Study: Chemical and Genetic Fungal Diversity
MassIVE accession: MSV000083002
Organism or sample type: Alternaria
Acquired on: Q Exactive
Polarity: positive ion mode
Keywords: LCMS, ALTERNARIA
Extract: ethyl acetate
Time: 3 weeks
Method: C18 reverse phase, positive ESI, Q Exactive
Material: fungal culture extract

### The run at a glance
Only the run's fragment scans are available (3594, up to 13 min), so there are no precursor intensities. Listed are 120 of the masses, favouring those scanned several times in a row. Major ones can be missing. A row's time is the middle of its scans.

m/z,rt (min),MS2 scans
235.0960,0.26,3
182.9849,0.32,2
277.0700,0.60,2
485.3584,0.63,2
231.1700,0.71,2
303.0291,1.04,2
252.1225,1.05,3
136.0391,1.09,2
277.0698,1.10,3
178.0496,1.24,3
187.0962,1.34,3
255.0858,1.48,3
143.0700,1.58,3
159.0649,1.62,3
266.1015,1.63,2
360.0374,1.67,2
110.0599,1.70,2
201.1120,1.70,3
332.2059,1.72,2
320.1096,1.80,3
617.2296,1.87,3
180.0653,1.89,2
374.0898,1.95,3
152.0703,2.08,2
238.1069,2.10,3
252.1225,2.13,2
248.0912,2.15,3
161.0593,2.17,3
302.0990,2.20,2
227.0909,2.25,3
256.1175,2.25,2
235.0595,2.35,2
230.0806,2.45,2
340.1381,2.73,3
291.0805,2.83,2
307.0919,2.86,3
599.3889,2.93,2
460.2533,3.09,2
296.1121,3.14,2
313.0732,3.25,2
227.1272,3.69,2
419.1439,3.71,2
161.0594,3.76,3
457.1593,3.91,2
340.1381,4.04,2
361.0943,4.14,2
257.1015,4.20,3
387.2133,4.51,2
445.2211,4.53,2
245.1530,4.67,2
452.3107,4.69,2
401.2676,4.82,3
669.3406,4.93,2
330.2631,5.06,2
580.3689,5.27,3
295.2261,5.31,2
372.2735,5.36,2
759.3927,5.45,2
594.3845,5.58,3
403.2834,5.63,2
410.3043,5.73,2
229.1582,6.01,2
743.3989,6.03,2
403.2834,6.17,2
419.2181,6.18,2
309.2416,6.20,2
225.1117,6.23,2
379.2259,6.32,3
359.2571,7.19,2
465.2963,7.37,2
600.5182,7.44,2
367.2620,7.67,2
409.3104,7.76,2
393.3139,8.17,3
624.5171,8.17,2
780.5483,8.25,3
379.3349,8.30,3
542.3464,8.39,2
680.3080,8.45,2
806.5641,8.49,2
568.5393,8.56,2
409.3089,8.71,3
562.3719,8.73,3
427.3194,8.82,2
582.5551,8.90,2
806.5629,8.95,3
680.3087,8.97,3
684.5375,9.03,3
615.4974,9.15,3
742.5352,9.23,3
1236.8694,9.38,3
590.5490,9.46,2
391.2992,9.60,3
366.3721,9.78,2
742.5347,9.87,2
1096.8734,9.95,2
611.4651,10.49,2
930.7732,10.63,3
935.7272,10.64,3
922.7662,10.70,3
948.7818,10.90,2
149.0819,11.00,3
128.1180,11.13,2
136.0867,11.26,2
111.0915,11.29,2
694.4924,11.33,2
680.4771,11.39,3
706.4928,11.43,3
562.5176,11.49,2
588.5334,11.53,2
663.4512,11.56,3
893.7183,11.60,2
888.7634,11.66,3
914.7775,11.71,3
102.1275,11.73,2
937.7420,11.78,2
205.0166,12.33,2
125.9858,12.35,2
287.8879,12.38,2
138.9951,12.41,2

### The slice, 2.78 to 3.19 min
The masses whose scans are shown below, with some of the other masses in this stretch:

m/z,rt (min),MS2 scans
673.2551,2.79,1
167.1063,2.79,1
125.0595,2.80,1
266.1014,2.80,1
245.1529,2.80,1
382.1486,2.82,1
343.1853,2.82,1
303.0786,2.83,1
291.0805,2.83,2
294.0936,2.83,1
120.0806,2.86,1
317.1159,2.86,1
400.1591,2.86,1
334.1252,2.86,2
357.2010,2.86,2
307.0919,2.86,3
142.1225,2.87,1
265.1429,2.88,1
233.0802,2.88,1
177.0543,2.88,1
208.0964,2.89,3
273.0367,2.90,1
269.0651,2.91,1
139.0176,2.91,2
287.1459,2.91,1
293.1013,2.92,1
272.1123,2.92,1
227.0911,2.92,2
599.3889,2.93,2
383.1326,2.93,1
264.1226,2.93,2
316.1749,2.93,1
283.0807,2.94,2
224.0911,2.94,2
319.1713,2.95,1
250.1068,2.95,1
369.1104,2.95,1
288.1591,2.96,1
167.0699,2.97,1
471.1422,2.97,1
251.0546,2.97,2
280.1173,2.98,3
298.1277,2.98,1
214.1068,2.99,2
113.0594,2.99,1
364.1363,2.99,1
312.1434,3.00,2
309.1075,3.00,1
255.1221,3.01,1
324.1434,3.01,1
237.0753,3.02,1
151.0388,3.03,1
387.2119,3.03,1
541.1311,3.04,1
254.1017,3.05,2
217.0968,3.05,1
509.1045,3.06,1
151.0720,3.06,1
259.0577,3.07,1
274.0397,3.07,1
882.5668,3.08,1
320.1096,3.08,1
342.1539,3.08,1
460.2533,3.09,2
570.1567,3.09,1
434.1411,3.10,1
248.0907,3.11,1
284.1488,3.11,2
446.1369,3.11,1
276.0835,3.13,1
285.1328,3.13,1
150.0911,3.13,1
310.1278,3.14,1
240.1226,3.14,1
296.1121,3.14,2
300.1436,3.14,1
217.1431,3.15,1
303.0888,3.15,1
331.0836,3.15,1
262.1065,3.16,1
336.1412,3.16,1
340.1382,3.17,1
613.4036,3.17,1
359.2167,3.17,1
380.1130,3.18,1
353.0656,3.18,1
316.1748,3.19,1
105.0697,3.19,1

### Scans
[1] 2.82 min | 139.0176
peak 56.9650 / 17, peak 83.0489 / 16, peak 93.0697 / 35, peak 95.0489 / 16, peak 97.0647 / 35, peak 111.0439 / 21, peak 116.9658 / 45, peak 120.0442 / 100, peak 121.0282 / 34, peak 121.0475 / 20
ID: Unknown.

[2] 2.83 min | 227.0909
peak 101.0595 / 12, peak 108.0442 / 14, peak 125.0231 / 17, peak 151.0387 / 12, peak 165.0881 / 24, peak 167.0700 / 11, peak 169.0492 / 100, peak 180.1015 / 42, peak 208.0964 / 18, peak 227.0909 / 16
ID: Ion C11H15O5+, likely [M+H]+ of C11H14O5; structure open.
Peak formulas, by exact mass:
  227.0909 = C11H15O5+ precursor
  169.0492 = C8H9O4+ (C3H6O lost)
  167.0700 = C9H11O3+ (C2H4O2 lost)
  151.0387 = C8H7O3+ (C3H8O2 lost)
  125.0231 = C6H5O3+
  101.0595 = C5H9O2+

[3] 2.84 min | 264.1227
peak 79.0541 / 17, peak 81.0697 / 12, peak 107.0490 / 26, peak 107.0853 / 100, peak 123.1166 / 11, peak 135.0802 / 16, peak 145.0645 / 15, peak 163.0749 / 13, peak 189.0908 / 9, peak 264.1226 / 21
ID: Ion formula C14H18NO4+; adduct and structure open.
Peak formulas, by exact mass:
  264.1226 = C14H18NO4+ precursor
  189.0908 = C12H13O2+ (C2H5NO2 lost)
  163.0749 = C10H11O2+
  145.0645 = C10H9O+
  135.0802 = C9H11O+
  123.1166 = C9H15+
  107.0853 = C8H11+
  107.0490 = C7H7O+
  81.0697 = C6H9+
  79.0541 = C6H7+

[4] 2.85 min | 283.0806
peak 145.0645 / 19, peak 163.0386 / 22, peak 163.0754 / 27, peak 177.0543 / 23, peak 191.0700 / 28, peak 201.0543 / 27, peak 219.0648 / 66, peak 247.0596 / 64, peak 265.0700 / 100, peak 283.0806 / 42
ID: Ion C13H15O7+, likely [M+H]+ of C13H14O7; structure open.
Peak formulas, by exact mass:
  283.0806 = C13H15O7+ precursor
  265.0700 = C13H13O6+ (H2O lost)
  247.0596 = C13H11O5+ (2 H2O lost)
  219.0648 = C12H11O4+ (CH2O2 + H2O lost)
  201.0543 = C12H9O3+
  191.0700 = C11H11O3+ (C2H4O4 lost)
  177.0543 = C10H9O3+
  163.0754 = C10H11O2+
  163.0386 = C9H7O3+
  145.0645 = C10H9O+

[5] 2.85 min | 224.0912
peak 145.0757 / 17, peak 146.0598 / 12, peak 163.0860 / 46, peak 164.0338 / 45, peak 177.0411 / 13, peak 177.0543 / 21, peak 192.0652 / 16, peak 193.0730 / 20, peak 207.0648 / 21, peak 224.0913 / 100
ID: Ion formula C11H14NO4+; adduct and structure open.
Peak formulas, by exact mass:
  224.0913 = C11H14NO4+ precursor
  207.0648 = C11H11O4+ (NH3 lost)
  193.0730 = C10H11NO3+•
  192.0652 = C10H10NO3+ (CH4O lost)
  177.0543 = C10H9O3+ (CH5NO lost)
  177.0411 = C9H7NO3+•
  164.0338 = C8H6NO3+ (C3H8O lost)
  146.0598 = C9H8NO+ (C2H6O3 lost)

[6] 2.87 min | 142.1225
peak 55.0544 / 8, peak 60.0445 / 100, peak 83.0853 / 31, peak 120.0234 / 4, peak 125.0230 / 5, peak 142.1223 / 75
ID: Ion C8H16NO+, likely [M+H]+ of C8H15NO; structure open.
Possible structures for C8H15NO [M+H]+ (probability):
  N-Cyclohexylacetamide, CC(=O)NC1CCCCC1, p=0.47
  other, p=0.53
Peak formulas, by exact mass:
  142.1223 = C8H16NO+ precursor
  83.0853 = C6H11+ (C2H5NO lost)
  60.0445 = C2H6NO+ (C6H10 lost)
  55.0544 = C4H7+ (C4H9NO lost)

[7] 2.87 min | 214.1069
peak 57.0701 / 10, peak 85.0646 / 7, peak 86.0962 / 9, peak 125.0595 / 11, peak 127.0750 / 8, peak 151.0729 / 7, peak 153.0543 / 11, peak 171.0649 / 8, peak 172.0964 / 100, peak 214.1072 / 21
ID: Ion formula C10H16NO4+; adduct and structure open.
Peak formulas, by exact mass:
  214.1072 = C10H16NO4+ precursor
  172.0964 = C8H14NO3+ (C2H2O lost)
  171.0649 = C8H11O4+ (C2H5N lost)
  153.0543 = C8H9O3+ (C2H7NO lost)
  127.0750 = C7H11O2+ (C3H5NO2 lost)
  125.0595 = C7H9O2+ (C3H7NO2 lost)
  86.0962 = C5H12N+
  85.0646 = C5H9O+
  57.0701 = C4H9+

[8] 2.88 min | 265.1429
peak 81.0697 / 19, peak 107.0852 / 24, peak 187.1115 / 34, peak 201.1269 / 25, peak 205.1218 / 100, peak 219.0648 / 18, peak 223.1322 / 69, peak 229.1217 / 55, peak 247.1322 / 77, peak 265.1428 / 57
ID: Ion formula C15H21O4+; adduct and structure open.
Peak formulas, by exact mass:
  265.1428 = C15H21O4+ precursor
  247.1322 = C15H19O3+ (H2O lost)
  229.1217 = C15H17O2+ (2 H2O lost)
  223.1322 = C13H19O3+ (C2H2O lost)
  205.1218 = C13H17O2+ (C2H4O2 lost)
  201.1269 = C14H17O+ (CH2O2 + H2O lost)
  187.1115 = C13H15O+ (C2H6O3 lost)
  107.0852 = C8H11+
  81.0697 = C6H9+

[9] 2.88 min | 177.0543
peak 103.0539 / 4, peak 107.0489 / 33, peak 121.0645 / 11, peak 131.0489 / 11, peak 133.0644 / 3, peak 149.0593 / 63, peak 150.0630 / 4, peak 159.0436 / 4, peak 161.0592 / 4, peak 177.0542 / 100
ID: Ion formula C10H9O3+; adduct and structure open.
Peak formulas, by exact mass:
  177.0542 = C10H9O3+ precursor
  159.0436 = C10H7O2+ (H2O lost)
  149.0593 = C9H9O2+ (CO lost)
  133.0644 = C9H9O+ (CO2 lost)
  131.0489 = C9H7O+ (CH2O2 lost)
  121.0645 = C8H9O+ (C2O2 lost)
  107.0489 = C7H7O+ (C3H2O2 lost)
  103.0539 = C8H7+ (C2H2O3 lost)

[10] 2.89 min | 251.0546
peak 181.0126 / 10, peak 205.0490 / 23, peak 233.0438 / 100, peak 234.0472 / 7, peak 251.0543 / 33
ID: Ion formula C12H11O6+; adduct and structure open.
Peak formulas, by exact mass:
  251.0543 = C12H11O6+ precursor
  233.0438 = C12H9O5+ (H2O lost)
  205.0490 = C11H9O4+ (CH2O2 lost)
  181.0126 = C8H5O5+ (C4H6O lost)

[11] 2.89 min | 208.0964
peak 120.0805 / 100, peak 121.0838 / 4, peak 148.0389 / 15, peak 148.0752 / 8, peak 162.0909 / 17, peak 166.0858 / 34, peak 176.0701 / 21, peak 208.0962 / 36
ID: Level 3: C11H13NO3 | [M+H]+ | N-acetylphenylalanine or isomer | CC(=O)NC(Cc1ccccc1)C(=O)O.
Peak formulas, by exact mass:
  208.0962 = C11H14NO3+ precursor
  166.0858 = C9H12NO2+ (C2H2O lost)
  162.0909 = C10H12NO+ (CH2O2 lost)
  120.0805 = C8H10N+ (C3H4O3 lost)

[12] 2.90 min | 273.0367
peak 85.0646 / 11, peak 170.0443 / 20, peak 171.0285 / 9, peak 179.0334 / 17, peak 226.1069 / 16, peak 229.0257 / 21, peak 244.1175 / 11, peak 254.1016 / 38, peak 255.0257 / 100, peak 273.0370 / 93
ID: Ion formula C12H10NaO6+; adduct and structure open. This ion alone may not settle the call.

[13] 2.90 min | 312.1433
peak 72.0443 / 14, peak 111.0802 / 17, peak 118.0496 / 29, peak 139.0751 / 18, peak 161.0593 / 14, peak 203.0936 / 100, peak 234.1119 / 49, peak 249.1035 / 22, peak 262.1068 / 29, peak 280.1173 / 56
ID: Ion C15H22NO6+, likely [M+H]+ of C15H21NO6; structure open.
Peak formulas, by exact mass:
  280.1173 = C14H18NO5+ (CH4O lost)
  262.1068 = C14H16NO4+
  234.1119 = C13H16NO3+ (C2H6O3 lost)
  203.0936 = C12H13NO2+•
  161.0593 = C10H9O2+
  139.0751 = C8H11O2+
  118.0496 = C4H8NO3+
  111.0802 = C7H11O+
  72.0443 = C3H6NO+

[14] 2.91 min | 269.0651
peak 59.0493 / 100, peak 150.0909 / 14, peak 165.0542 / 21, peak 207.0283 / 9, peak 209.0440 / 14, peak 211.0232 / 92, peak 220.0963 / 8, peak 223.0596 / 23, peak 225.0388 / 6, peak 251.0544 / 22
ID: Best ion formula, uncertain: C12H13O7+.
Peak formulas, by exact mass:
  251.0544 = C12H11O6+ (H2O lost)
  225.0388 = C10H9O6+ (C2H4O lost)
  223.0596 = C11H11O5+ (CH2O2 lost)
  211.0232 = C9H7O6+ (C3H6O lost)
  209.0440 = C10H9O5+ (C2H4O2 lost)
  207.0283 = C10H7O5+ (C2H6O2 lost)
  165.0542 = C9H9O3+
  59.0493 = C3H7O+

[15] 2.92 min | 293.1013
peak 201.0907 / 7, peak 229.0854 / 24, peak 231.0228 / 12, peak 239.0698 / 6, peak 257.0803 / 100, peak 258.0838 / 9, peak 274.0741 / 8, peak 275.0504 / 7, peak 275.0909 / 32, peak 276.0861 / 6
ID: Tentative: Altenuene (C15H16O6, [M+H]+), COc1cc(O)c2c(c1)C1=CC(O)C(O)CC1(C)OC2=O, or a close isomer.
Peak formulas, by exact mass:
  275.0909 = C15H15O5+ (H2O lost)
  257.0803 = C15H13O4+ (2 H2O lost)
  239.0698 = C15H11O3+ (3 H2O lost)
  229.0854 = C14H13O3+ (CH2O2 + H2O lost)
  201.0907 = C13H13O2+ (C2H4O4 lost)

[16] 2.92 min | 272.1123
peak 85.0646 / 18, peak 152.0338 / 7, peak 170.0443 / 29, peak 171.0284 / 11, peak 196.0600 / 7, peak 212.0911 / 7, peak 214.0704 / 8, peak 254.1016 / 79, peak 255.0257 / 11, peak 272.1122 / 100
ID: Ion formula C12H18NO6+; adduct and structure open.
Peak formulas, by exact mass:
  272.1122 = C12H18NO6+ precursor
  254.1016 = C12H16NO5+ (H2O lost)
  214.0704 = C9H12NO5+ (C3H6O lost)
  212.0911 = C10H14NO4+ (C2H4O2 lost)
  196.0600 = C9H10NO4+ (C3H8O2 lost)
  171.0284 = C7H7O5+
  170.0443 = C7H8NO4+
  152.0338 = C7H6NO3+
  85.0646 = C5H9O+

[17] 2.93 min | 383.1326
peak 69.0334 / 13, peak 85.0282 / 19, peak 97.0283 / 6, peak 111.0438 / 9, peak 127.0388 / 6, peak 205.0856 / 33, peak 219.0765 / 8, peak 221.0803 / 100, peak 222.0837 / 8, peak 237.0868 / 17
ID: Best ion formula, uncertain: C18H23O9+.
Peak formulas, by exact mass:
  221.0803 = C12H13O4+
  205.0856 = C12H13O3+
  127.0388 = C6H7O3+
  111.0438 = C6H7O2+
  97.0283 = C5H5O2+
  85.0282 = C4H5O2+
  69.0334 = C4H5O+

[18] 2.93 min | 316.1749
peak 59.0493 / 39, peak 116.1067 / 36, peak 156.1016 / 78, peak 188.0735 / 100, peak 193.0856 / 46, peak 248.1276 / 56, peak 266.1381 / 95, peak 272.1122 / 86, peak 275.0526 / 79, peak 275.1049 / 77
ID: Best ion formula, uncertain: C15H26NO6+.
Peak formulas, by exact mass:
  272.1122 = C12H18NO6+ (C3H8 lost)
  266.1381 = C14H20NO4+
  248.1276 = C14H18NO3+
  156.1016 = C8H14NO2+
  116.1067 = C6H14NO+
  59.0493 = C3H7O+

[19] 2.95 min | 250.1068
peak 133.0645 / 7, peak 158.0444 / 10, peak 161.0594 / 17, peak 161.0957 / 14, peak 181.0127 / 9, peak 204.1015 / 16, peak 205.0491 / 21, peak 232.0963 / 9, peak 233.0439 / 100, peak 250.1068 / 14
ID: Ion C13H16NO4+, likely [M+H]+ of C13H15NO4; structure open. Some main peaks are unassigned, so the spectrum may be mixed.

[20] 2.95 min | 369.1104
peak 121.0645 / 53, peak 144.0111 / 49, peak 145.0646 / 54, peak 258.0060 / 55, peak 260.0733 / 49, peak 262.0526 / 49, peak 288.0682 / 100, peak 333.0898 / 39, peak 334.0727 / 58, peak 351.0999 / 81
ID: Ion C16H21N2O6S+, likely [M+H]+ of C16H20N2O6S; structure open.
Peak formulas, by exact mass:
  351.0999 = C16H19N2O5S+ (H2O lost)
  334.0727 = C16H16NO5S+ (H2O + NH3 lost)
  333.0898 = C16H17N2O4S+ (2 H2O lost)
  288.0682 = C15H14NO3S+
  262.0526 = C13H12NO3S+
  260.0733 = C14H14NO2S+
  258.0060 = C9H8NO6S+
  145.0646 = C10H9O+
  144.0111 = C5H6NO2S+
  121.0645 = C8H9O+

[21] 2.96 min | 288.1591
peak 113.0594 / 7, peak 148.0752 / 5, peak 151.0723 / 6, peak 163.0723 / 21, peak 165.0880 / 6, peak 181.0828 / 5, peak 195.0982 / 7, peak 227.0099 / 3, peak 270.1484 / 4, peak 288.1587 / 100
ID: Best ion formula, uncertain: C17H22NO3+.

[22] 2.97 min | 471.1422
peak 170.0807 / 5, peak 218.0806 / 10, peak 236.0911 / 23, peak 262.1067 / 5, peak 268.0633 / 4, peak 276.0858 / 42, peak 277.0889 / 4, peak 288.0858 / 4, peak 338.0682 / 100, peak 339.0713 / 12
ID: Ranked ion formulas (unconfirmed): C20H27N2O9S+, score 0.65. Under C20H27N2O9S+: assigned product ions: 338.0682 C15H16NO6S+, 288.0858 C15H14NO5+, 276.0858 C14H14NO5+, 268.0633 C12H14NO4S+, 262.1067 C14H16NO4+, 236.0911 C12H14NO4+, 218.0806 C12H12NO3+, 170.0807 C8H12NO3+.

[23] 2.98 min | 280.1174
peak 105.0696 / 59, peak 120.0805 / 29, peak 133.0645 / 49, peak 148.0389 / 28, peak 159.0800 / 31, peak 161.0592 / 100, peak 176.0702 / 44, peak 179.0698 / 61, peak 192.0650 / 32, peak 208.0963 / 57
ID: Ion formula C14H18NO5+; adduct and structure open.
Peak formulas, by exact mass:
  208.0963 = C11H14NO3+ (C3H4O2 lost)
  192.0650 = C10H10NO3+ (C4H8O2 lost)
  179.0698 = C10H11O3+
  176.0702 = C10H10NO2+
  161.0592 = C10H9O2+
  159.0800 = C11H11O+
  148.0389 = C8H6NO2+
  133.0645 = C9H9O+
  120.0805 = C8H10N+
  105.0696 = C8H9+

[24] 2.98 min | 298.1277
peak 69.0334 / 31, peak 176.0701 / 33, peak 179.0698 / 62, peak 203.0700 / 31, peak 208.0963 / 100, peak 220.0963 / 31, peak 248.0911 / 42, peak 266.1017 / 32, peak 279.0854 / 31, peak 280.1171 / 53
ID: Ion formula C14H20NO6+; adduct and structure open.
Peak formulas, by exact mass:
  280.1171 = C14H18NO5+ (H2O lost)
  266.1017 = C13H16NO5+ (CH4O lost)
  248.0911 = C13H14NO4+
  220.0963 = C12H14NO3+ (C2H6O3 lost)
  208.0963 = C11H14NO3+ (C3H6O3 lost)
  203.0700 = C12H11O3+
  179.0698 = C10H11O3+
  176.0701 = C10H10NO2+
  69.0334 = C4H5O+

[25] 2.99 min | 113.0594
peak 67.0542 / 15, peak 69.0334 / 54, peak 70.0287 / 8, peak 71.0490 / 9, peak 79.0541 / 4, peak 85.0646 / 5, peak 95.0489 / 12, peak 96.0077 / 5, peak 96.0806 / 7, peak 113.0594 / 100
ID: Ion formula C6H9O2+; adduct and structure open.
Possible structures for C6H10O3 [M+H-H2O]+ (probability):
  (Hydroxyethyl)methacrylate, C=C(C)C(=O)OCCO, p=0.14
  other, p=0.86
Peak formulas, by exact mass:
  113.0594 = C6H9O2+ precursor
  95.0489 = C6H7O+ (H2O lost)
  85.0646 = C5H9O+ (CO lost)
  71.0490 = C4H7O+ (C2H2O lost)
  69.0334 = C4H5O+ (C2H4O lost)
  67.0542 = C5H7+ (CH2O2 lost)

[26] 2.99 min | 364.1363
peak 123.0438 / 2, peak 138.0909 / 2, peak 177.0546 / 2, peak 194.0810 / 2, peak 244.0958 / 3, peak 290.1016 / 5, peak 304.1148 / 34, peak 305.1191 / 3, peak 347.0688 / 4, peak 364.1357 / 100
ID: Best ion formula, uncertain: C16H23NNaO7+. A better scan would help confirm this.
Peak formulas, by exact mass:
  364.1357 = C16H23NNaO7+ precursor
  304.1148 = C14H19NNaO5+ (C2H4O2 lost)
  290.1016 = C15H16NO5+
  244.0958 = C14H14NO3+
  194.0810 = C10H12NO3+
  177.0546 = C10H9O3+
  138.0909 = C8H12NO+
  123.0438 = C7H7O2+

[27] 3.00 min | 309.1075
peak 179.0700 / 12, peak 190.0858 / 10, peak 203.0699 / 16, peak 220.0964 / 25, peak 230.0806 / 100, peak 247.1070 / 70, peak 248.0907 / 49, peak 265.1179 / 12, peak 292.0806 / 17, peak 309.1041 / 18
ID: Ion formula C14H17N2O6+; adduct and structure open.
Peak formulas, by exact mass:
  309.1041 = C14H17N2O6+ precursor
  292.0806 = C14H14NO6+ (NH3 lost)
  265.1179 = C13H17N2O4+ (CO2 lost)
  248.0907 = C13H14NO4+ (CH3NO2 lost)
  247.1070 = C13H15N2O3+ (CH2O3 lost)
  230.0806 = C13H12NO3+ (CH5NO3 lost)
  220.0964 = C12H14NO3+ (C2H3NO3 lost)
  203.0699 = C12H11O3+
  190.0858 = C11H12NO2+
  179.0700 = C10H11O3+

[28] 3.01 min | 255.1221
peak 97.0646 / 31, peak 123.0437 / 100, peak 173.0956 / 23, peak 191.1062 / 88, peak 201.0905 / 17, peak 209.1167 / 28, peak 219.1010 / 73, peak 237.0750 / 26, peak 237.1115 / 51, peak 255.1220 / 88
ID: Ion C13H19O5+, likely [M+H]+ of C13H18O5; structure open.
Peak formulas, by exact mass:
  255.1220 = C13H19O5+ precursor
  237.1115 = C13H17O4+ (H2O lost)
  219.1010 = C13H15O3+ (2 H2O lost)
  209.1167 = C12H17O3+ (CH2O2 lost)
  201.0905 = C13H13O2+ (3 H2O lost)
  191.1062 = C12H15O2+ (CH2O2 + H2O lost)
  173.0956 = C12H13O+
  123.0437 = C7H7O2+
  97.0646 = C6H9O+

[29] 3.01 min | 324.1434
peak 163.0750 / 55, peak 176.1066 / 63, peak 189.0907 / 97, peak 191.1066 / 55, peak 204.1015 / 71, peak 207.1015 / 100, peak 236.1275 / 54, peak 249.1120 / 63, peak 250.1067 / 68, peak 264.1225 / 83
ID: Ion formula C16H22NO6+; adduct and structure open.
Peak formulas, by exact mass:
  264.1225 = C14H18NO4+ (C2H4O2 lost)
  250.1067 = C13H16NO4+ (C3H6O2 lost)
  249.1120 = C14H17O4+ (C2H5NO2 lost)
  236.1275 = C13H18NO3+ (C3H4O3 lost)
  207.1015 = C12H15O3+
  204.1015 = C12H14NO2+
  191.1066 = C12H15O2+
  189.0907 = C12H13O2+
  176.1066 = C11H14NO+
  163.0750 = C10H11O2+

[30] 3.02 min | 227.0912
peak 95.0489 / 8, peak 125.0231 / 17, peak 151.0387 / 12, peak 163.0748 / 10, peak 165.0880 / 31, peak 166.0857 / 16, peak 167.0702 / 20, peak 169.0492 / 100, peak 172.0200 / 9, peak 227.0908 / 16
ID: Ion C11H15O5+, likely [M+H]+ of C11H14O5; structure open.
Peak formulas, by exact mass:
  227.0908 = C11H15O5+ precursor
  169.0492 = C8H9O4+ (C3H6O lost)
  167.0702 = C9H11O3+ (C2H4O2 lost)
  163.0748 = C10H11O2+ (CH2O2 + H2O lost)
  151.0387 = C8H7O3+ (C3H8O2 lost)
  125.0231 = C6H5O3+
  95.0489 = C6H7O+

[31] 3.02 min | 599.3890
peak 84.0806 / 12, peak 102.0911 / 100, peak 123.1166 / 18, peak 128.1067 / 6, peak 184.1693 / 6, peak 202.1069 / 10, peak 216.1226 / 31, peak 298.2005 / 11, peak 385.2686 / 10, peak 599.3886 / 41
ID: Ranked ion formulas (unconfirmed): C31H55N2O9+, score 0.75. Under C31H55N2O9+: assigned product ions: 385.2686 C20H37N2O5+, 298.2005 C16H28NO4+, 216.1226 C10H18NO4+, 202.1069 C9H16NO4+, 184.1693 C11H22NO+, 128.1067 C7H14NO+, 123.1166 C9H15+, 102.0911 C5H12NO+, 84.0806 C5H10N+.

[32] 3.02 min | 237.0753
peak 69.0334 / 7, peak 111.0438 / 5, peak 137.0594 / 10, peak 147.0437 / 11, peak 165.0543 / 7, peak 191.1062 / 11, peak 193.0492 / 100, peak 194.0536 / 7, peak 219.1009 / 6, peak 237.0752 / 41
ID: Ion formula C12H13O5+; adduct and structure open.
Peak formulas, by exact mass:
  237.0752 = C12H13O5+ precursor
  193.0492 = C10H9O4+ (C2H4O lost)
  165.0543 = C9H9O3+ (C3H4O2 lost)
  147.0437 = C9H7O2+ (C3H6O3 lost)
  137.0594 = C8H9O2+
  111.0438 = C6H7O2+
  69.0334 = C4H5O+

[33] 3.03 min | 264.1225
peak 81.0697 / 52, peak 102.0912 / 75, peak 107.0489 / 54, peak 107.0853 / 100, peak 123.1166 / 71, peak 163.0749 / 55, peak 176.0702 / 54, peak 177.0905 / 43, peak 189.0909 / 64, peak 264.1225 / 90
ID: Ion formula C14H18NO4+; adduct and structure open.
Peak formulas, by exact mass:
  264.1225 = C14H18NO4+ precursor
  189.0909 = C12H13O2+ (C2H5NO2 lost)
  177.0905 = C11H13O2+ (C3H5NO2 lost)
  176.0702 = C10H10NO2+ (C4H8O2 lost)
  163.0749 = C10H11O2+
  123.1166 = C9H15+
  107.0853 = C8H11+
  107.0489 = C7H7O+
  102.0912 = C5H12NO+
  81.0697 = C6H9+

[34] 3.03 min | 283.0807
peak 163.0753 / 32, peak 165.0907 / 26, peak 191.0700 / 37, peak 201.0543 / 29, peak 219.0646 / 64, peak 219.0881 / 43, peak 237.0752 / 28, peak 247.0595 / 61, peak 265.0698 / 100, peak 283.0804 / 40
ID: Ion C13H15O7+, likely [M+H]+ of C13H14O7; structure open.
Peak formulas, by exact mass:
  283.0804 = C13H15O7+ precursor
  265.0698 = C13H13O6+ (H2O lost)
  247.0595 = C13H11O5+ (2 H2O lost)
  237.0752 = C12H13O5+ (CH2O2 lost)
  219.0646 = C12H11O4+ (CH2O2 + H2O lost)
  201.0543 = C12H9O3+
  191.0700 = C11H11O3+ (C2H4O4 lost)
  165.0907 = C10H13O2+
  163.0753 = C10H11O2+

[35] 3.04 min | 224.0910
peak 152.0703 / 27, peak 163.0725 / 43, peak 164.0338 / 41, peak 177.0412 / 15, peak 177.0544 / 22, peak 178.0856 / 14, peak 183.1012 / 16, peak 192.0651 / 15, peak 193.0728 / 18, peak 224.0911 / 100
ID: Best ion formula, uncertain: C11H14NO4+.
Peak formulas, by exact mass:
  224.0911 = C11H14NO4+ precursor
  193.0728 = C10H11NO3+•
  192.0651 = C10H10NO3+ (CH4O lost)
  178.0856 = C10H12NO2+ (CH2O2 lost)
  177.0544 = C10H9O3+ (CH5NO lost)
  177.0412 = C9H7NO3+•
  164.0338 = C8H6NO3+ (C3H8O lost)
  152.0703 = C8H10NO2+ (C3H4O2 lost)

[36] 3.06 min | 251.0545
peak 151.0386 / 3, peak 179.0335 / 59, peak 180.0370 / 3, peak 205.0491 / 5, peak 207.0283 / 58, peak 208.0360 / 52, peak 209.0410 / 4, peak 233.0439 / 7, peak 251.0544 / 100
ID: Ion formula C12H11O6+; adduct and structure open.
Peak formulas, by exact mass:
  251.0544 = C12H11O6+ precursor
  233.0439 = C12H9O5+ (H2O lost)
  208.0360 = C10H8O5+•
  207.0283 = C10H7O5+ (C2H4O lost)
  205.0491 = C11H9O4+ (CH2O2 lost)
  179.0335 = C9H7O4+ (C3H4O2 lost)
  151.0386 = C8H7O3+

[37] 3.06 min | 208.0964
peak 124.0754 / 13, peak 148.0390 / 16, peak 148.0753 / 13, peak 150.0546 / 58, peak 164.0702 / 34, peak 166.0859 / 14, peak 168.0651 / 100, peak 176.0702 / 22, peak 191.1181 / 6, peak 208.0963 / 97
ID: Ion formula C11H14NO3+; adduct and structure open.
Peak formulas, by exact mass:
  208.0963 = C11H14NO3+ precursor
  176.0702 = C10H10NO2+ (CH4O lost)
  168.0651 = C8H10NO3+ (C3H4 lost)
  166.0859 = C9H12NO2+ (C2H2O lost)
  164.0702 = C9H10NO2+ (C2H4O lost)
  150.0546 = C8H8NO2+ (C3H6O lost)
  148.0753 = C9H10NO+ (C2H4O2 lost)
  148.0390 = C8H6NO2+ (C3H8O lost)
  124.0754 = C7H10NO+ (C4H4O2 lost)

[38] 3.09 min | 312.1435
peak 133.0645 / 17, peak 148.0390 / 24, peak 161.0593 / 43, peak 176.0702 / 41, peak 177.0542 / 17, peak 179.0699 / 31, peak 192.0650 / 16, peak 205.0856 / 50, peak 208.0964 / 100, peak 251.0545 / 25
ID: Ion C15H22NO6+, likely [M+H]+ of C15H21NO6; structure open.
Possible structures for C15H21NO6 [M+H]+ (probability):
  Spirostaphylotrichin X, CCC=C1C=CC(=O)C(O)C12C(=O)N(OC)C(C)(OC)C2O, p=0.19
  other, p=0.81
Peak formulas, by exact mass:
  208.0964 = C11H14NO3+
  205.0856 = C12H13O3+
  192.0650 = C10H10NO3+
  179.0699 = C10H11O3+
  177.0542 = C10H9O3+
  176.0702 = C10H10NO2+
  161.0593 = C10H9O2+
  148.0390 = C8H6NO2+
  133.0645 = C9H9O+

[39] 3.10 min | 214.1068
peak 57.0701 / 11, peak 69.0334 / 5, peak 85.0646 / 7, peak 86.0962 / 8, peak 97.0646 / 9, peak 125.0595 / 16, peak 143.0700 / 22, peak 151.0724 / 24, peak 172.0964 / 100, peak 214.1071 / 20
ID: Ion formula C10H16NO4+; adduct and structure open.
Peak formulas, by exact mass:
  214.1071 = C10H16NO4+ precursor
  172.0964 = C8H14NO3+ (C2H2O lost)
  143.0700 = C7H11O3+ (C3H5NO lost)
  125.0595 = C7H9O2+ (C3H7NO2 lost)
  97.0646 = C6H9O+
  86.0962 = C5H12N+
  85.0646 = C5H9O+
  69.0334 = C4H5O+
  57.0701 = C4H9+

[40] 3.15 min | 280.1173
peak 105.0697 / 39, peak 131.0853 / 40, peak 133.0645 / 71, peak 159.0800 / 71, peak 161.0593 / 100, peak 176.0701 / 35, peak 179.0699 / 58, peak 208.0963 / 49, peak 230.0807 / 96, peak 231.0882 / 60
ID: Ion formula C14H18NO5+; adduct and structure open.
Possible structures (probability):
  C=C1C(O)C2(C(=O)N1OC)C(=CCC)C=CC(=O)C2O as [M+H]+, p=0.32
  CCC=C1C=CC(=O)C(O)C12C(=O)N(OC)C1(C)OC21 as [M+H]+, p=0.08
  CC=CC1C=CC(=O)C(O)C12C(=O)N(OC)C(C)(O)C2O as [M+H-H2O]+, p=0.04
  other, p=0.56
Peak formulas, by exact mass:
  231.0882 = C13H13NO3+•
  230.0807 = C13H12NO3+
  208.0963 = C11H14NO3+ (C3H4O2 lost)
  179.0699 = C10H11O3+
  176.0701 = C10H10NO2+
  161.0593 = C10H9O2+
  159.0800 = C11H11O+
  133.0645 = C9H9O+
  131.0853 = C10H11+
  105.0697 = C8H9+

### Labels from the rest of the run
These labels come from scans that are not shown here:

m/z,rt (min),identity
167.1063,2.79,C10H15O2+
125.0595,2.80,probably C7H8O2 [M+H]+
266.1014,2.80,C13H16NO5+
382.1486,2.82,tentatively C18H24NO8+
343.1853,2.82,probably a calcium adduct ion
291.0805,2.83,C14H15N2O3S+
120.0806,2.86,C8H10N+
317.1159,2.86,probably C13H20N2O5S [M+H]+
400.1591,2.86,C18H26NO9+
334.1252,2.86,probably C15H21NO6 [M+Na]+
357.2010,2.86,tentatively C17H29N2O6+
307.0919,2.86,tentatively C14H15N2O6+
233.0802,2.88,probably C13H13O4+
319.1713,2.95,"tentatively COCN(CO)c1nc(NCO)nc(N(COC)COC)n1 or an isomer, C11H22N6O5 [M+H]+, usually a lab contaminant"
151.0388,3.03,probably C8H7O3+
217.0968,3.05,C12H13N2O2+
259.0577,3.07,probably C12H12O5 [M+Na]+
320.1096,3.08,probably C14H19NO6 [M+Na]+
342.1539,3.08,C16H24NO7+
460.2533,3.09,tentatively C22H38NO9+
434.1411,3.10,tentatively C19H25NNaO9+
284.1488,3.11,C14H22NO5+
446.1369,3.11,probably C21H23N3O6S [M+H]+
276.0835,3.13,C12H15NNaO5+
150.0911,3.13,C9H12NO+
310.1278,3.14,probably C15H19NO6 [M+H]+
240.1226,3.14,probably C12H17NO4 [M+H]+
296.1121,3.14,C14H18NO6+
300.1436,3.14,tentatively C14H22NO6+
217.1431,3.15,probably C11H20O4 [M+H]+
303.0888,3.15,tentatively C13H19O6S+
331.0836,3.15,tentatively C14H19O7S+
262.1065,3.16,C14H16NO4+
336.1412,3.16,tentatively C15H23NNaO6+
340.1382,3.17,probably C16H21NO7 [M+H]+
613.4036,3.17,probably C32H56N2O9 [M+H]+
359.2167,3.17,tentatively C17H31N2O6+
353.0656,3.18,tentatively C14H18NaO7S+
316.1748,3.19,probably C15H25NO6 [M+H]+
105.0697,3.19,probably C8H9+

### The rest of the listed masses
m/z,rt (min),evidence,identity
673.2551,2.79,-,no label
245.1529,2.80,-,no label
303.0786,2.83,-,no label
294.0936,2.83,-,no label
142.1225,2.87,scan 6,probably C8H15NO [M+H]+
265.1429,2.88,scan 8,C15H21O4+
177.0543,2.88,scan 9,C10H9O3+
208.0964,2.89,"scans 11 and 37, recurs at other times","tentatively N-acetylphenylalanine or an isomer, C11H13NO3 [M+H]+ (perhaps background, or a peak's tail)"
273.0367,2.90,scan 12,probably C12H10NaO6+
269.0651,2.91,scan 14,tentatively C12H13O7+
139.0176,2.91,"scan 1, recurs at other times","no label (perhaps background, or a peak's tail)"
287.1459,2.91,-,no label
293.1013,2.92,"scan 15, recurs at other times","tentatively Altenuene or an isomer, C15H16O6 [M+H]+ (perhaps background, or a peak's tail)"
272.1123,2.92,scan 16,C12H18NO6+
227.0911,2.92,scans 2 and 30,probably C11H14O5 [M+H]+
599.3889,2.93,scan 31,no label
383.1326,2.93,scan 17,tentatively C18H23O9+
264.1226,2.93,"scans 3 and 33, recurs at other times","C14H18NO4+ (perhaps background, or a peak's tail)"
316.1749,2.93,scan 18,tentatively C15H26NO6+
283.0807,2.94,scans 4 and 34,probably C13H14O7 [M+H]+
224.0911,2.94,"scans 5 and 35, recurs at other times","C11H14NO4+ (perhaps background, or a peak's tail)"
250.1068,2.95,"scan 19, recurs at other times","probably C13H15NO4 [M+H]+ (the spectrum may be mixed) (perhaps background, or a peak's tail)"
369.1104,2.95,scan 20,probably C16H20N2O6S [M+H]+
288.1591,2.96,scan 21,tentatively C17H22NO3+
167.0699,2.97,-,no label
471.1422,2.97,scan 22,no label
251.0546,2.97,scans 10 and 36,C12H11O6+
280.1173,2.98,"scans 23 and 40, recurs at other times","C14H18NO5+ (perhaps background, or a peak's tail)"
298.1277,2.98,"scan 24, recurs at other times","C14H20NO6+ (perhaps background, or a peak's tail)"
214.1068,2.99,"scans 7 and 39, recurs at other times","C10H16NO4+ (perhaps background, or a peak's tail)"
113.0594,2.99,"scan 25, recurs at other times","C6H9O2+ (perhaps background, or a peak's tail)"
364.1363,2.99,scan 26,tentatively C16H23NNaO7+
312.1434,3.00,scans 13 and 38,probably C15H21NO6 [M+H]+
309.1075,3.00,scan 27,C14H17N2O6+
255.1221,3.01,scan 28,probably C13H18O5 [M+H]+
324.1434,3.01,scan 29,C16H22NO6+
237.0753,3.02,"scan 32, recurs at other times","C12H13O5+ (perhaps background, or a peak's tail)"
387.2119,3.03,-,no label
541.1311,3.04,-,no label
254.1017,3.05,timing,probably [M+NH4]+ of the molecule that gives 259.0577 (C12H12O5)
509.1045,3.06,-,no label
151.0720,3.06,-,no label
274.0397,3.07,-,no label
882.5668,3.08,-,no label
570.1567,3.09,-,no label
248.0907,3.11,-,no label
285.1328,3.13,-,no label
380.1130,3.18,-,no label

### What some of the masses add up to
- At 3.07 min, 2 masses probably come from one molecule, C12H12O5: 259.0577 [M+Na]+ and 254.1017 [M+NH4]+.